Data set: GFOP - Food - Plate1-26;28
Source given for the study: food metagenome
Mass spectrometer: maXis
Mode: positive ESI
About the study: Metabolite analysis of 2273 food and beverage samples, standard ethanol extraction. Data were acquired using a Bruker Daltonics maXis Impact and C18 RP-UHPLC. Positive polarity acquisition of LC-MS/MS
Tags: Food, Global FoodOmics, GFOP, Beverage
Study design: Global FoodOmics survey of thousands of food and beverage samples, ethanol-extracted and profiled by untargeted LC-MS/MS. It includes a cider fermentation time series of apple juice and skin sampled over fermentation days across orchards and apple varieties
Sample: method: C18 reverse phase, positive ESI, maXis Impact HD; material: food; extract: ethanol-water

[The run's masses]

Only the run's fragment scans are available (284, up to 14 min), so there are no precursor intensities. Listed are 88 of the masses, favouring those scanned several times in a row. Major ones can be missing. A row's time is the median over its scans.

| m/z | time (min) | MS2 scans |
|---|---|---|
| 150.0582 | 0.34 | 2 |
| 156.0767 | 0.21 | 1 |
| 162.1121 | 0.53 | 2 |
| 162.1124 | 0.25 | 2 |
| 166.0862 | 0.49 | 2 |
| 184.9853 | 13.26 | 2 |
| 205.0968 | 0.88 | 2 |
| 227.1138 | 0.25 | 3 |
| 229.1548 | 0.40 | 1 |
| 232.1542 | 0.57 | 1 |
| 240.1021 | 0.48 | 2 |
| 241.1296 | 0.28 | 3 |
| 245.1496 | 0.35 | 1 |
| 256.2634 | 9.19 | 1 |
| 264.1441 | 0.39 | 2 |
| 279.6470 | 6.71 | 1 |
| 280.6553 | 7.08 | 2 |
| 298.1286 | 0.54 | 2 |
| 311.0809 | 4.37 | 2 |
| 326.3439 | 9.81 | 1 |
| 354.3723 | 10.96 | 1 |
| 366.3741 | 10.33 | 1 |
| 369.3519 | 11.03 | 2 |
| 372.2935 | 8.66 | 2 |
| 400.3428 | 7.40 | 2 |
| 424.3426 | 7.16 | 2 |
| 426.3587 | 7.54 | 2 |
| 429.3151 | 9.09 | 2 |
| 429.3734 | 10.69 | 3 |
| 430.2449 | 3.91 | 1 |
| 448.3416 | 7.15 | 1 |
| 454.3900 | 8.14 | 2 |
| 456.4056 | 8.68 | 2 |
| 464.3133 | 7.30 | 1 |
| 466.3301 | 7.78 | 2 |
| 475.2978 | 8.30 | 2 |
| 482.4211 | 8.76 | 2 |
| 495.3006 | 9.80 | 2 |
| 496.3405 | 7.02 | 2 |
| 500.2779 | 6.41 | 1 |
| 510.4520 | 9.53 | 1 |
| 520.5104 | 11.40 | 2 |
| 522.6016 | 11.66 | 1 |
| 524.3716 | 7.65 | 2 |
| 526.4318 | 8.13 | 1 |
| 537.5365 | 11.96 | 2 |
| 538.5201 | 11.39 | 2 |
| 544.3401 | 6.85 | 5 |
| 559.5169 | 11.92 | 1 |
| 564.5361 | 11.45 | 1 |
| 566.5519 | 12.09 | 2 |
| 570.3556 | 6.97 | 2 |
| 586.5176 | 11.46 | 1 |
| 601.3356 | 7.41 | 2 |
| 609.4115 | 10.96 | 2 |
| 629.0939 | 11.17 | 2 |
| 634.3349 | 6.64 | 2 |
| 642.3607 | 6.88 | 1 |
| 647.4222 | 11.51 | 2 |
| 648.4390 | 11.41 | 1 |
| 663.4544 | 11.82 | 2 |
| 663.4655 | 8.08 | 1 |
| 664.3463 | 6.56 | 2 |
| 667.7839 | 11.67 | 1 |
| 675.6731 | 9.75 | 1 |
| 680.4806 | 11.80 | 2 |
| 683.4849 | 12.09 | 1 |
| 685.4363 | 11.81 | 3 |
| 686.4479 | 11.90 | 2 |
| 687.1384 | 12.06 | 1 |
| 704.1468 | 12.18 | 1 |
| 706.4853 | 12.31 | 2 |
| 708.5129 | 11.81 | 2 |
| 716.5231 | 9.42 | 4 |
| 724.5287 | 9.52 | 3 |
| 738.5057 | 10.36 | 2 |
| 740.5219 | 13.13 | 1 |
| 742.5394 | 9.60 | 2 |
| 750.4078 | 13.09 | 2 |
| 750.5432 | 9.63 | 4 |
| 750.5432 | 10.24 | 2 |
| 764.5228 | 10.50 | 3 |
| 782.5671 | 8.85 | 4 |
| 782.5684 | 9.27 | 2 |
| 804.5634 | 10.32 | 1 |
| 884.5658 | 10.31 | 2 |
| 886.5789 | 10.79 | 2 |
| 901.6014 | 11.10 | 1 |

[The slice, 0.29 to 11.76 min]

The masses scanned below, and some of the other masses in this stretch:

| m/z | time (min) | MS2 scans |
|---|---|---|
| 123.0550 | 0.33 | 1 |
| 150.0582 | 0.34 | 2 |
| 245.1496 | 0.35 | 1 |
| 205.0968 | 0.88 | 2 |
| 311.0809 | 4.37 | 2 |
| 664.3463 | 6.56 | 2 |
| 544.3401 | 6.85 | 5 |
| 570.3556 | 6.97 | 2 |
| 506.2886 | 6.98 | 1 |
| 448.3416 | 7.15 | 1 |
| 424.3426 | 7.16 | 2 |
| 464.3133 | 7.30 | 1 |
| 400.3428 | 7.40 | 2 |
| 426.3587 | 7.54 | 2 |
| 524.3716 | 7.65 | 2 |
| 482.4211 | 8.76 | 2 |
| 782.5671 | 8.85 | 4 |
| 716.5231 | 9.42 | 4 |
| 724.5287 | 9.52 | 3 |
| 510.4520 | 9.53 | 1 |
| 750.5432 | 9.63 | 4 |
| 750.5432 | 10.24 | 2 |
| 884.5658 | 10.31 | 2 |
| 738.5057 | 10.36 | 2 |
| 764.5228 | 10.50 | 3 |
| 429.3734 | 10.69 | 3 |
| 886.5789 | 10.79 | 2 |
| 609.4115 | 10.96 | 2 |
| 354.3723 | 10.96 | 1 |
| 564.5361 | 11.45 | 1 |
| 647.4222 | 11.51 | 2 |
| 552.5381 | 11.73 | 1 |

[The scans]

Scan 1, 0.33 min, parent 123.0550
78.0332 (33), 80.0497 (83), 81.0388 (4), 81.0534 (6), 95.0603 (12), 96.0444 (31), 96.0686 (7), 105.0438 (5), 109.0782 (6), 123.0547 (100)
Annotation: C6H7N2O+; most likely C6H6N2O as [M+H]+. No structure assigned. Likely class: Pyridines and derivatives.
Fragment ions: 78.0332 C5H4N+ | 80.0497 C5H6N+ | 95.0603 C5H7N2+ | 96.0444 C5H6NO+ | 105.0438 C6H5N2+ | 123.0547 C6H7N2O+ (precursor)
Candidates for C6H6N2O [M+H]+, with the chance of each: 4H-pyridine-4-carboxamide, NC(=O)C1C=C=NC=C1, p=19% | Nicotinamide, NC(=O)c1cccnc1, p=15% | none of these, p=66%

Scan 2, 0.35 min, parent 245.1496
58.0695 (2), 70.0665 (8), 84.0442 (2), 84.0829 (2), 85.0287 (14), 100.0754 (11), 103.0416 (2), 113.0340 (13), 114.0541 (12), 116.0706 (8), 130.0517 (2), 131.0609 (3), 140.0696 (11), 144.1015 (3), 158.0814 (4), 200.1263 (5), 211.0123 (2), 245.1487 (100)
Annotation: Composition C11H21N2O4+; not identified further.
Fragment ions: 84.0442 C4H6NO+ | 85.0287 C4H5O2+ | 100.0754 C5H10NO+ | 103.0416 C7H5N+• | 113.0340 C4H5N2O2+ | 114.0541 C5H8NO2+ | 116.0706 C5H10NO2+ | 130.0517 C8H6N2+• | 131.0609 C8H7N2+ | 140.0696 C7H10NO2+ | 144.1015 C7H14NO2+ | 158.0814 C7H12NO3+ | 245.1487 C11H21N2O4+ (precursor)

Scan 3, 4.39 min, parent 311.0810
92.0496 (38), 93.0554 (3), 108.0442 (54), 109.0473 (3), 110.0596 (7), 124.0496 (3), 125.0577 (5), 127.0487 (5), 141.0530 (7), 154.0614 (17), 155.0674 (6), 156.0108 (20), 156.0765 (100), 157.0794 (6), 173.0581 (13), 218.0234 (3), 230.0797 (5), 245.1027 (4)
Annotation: Level 2: Sulfadimethoxine | C12H14N4O4S | [M+H]+ | COc1cc(NS(=O)(=O)c2ccc(N)cc2)nc(OC)n1 The isomer Sulfadoxine (COc1ncnc(NS(=O)(=O)c2ccc(N)cc2)c1OC) fits about as well.
Fragment ions: 92.0496 C6H6N+ | 108.0442 C6H6NO+ | 110.0596 C6H8NO+ | 124.0496 C5H6N3O+ | 154.0614 C6H8N3O2+ | 156.0108 C6H6NO2S+ | 156.0765 C6H10N3O2+ | 173.0581 C9H7N3O+• | 218.0234 C6H8N3O4S+ | 245.1027 C12H13N4O2+

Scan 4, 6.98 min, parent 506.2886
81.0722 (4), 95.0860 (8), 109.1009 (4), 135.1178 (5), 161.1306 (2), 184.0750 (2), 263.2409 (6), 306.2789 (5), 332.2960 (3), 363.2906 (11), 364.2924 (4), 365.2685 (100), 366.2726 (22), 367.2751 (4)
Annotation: Composition C24H45NO8P+; not identified further. Likely class: Glycerophospholipids.
Fragment ions: 95.0860 C7H11+ | 109.1009 C8H13+ | 135.1178 C10H15+ | 306.2789 C20H36NO+ | 363.2906 C23H39O3+ | 365.2685 C22H37O4+

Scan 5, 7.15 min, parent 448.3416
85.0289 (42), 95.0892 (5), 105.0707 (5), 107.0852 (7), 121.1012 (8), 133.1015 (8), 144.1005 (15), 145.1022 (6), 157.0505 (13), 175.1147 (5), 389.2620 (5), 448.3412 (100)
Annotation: Composition C27H46NO4+; not identified further. Likely class: Fatty Acyls.
Fragment ions: 85.0289 C4H5O2+ | 105.0707 C8H9+ | 107.0852 C8H11+ | 121.1012 C9H13+ | 133.1015 C10H13+ | 157.0505 C7H9O4+ | 448.3412 C27H46NO4+ (precursor)

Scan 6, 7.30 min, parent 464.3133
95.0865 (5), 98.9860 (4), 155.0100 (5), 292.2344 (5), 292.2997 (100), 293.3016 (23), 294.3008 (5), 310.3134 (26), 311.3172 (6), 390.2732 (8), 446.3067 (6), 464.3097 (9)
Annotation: [M+H]+ of LPE O-18:2, C23H46NO6P; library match, given at the level the spectrum supports.
Fragment ions: 155.0100 C3H8O5P+ | 292.2997 C20H38N+ | 464.3097 C23H47NO6P+ (precursor)

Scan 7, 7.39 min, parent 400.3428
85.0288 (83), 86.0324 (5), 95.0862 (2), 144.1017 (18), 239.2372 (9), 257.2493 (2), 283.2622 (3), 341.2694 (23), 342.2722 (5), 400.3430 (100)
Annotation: Composition C23H46NO4+; not identified further. Likely class: Fatty Acyls.
Fragment ions: 85.0288 C4H5O2+ | 144.1017 C7H14NO2+ | 239.2372 C16H31O+ | 341.2694 C20H37O4+ | 400.3430 C23H46NO4+ (precursor)

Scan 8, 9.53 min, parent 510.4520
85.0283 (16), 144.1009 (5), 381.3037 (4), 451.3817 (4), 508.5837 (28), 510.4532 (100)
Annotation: [M+H]+ of CAR 24:1, C31H59NO4 (rule-based lipid annotation). The chain is known only by its carbons and double bonds.
Fragment ions: 85.0283 C4H5O2+ | 510.4532 C31H60NO4+ (precursor)

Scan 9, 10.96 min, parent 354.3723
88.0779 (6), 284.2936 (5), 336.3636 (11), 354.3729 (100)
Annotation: Composition C23H48NO+; not identified further.
Fragment ions: 284.2936 C18H38NO+ | 336.3636 C23H46N+ | 354.3729 C23H48NO+ (precursor)

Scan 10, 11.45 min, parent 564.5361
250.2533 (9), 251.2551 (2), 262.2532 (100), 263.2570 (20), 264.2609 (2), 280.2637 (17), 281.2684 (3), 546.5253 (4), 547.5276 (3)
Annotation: C36H70NO3+; most likely C36H69NO3 as [M+H]+. No structure assigned. Likely class: Sphingolipids.
Fragment ions: 250.2533 C17H32N+ | 262.2532 C18H32N+ | 280.2637 C18H34NO+

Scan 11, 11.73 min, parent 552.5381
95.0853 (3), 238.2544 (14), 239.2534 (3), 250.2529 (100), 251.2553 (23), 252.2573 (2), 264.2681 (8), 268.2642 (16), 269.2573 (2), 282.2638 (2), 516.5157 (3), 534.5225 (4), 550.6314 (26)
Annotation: C35H70NO3+; most likely C35H69NO3 as [M+H]+. No structure assigned.
Fragment ions: 250.2529 C17H32N+ | 264.2681 C18H34N+ | 268.2642 C17H34NO+ | 534.5225 C35H68NO2+

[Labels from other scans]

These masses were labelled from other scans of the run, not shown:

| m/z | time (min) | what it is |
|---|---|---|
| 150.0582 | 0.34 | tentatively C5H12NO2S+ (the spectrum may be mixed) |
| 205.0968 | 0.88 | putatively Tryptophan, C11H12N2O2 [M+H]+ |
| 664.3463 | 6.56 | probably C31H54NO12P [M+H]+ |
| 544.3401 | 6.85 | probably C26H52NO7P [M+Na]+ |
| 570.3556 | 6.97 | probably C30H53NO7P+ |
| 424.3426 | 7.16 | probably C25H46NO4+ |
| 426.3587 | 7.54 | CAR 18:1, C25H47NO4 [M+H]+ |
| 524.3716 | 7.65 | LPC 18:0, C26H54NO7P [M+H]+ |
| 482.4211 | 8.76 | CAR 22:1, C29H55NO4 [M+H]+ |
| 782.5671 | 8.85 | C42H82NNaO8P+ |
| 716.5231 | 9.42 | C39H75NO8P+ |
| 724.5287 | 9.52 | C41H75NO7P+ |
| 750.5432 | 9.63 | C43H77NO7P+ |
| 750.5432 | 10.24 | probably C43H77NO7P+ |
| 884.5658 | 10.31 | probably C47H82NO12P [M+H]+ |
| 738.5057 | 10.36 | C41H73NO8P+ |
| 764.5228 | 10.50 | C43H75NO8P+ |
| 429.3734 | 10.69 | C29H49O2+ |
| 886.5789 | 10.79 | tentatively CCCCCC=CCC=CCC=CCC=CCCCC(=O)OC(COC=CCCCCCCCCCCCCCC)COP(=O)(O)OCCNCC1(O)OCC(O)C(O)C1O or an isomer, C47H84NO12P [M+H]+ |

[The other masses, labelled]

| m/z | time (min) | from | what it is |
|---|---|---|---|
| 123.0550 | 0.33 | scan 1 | probably C6H6N2O [M+H]+ |
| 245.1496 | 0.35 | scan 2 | C11H21N2O4+ |
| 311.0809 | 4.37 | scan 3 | putatively Sulfadimethoxine or an isomer, C12H14N4O4S [M+H]+, often an added standard |
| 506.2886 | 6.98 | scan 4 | C24H45NO8P+ |
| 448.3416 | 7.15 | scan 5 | C27H46NO4+ |
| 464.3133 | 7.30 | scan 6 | putatively LPE O-18:2, C23H46NO6P [M+H]+ |
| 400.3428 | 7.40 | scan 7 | C23H46NO4+ |
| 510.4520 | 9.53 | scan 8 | CAR 24:1, C31H59NO4 [M+H]+ |
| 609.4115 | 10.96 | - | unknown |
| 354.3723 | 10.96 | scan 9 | C23H48NO+ |
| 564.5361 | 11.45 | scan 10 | probably C36H69NO3 [M+H]+ |
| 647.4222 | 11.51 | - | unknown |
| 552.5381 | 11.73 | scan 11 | probably C35H69NO3 [M+H]+ |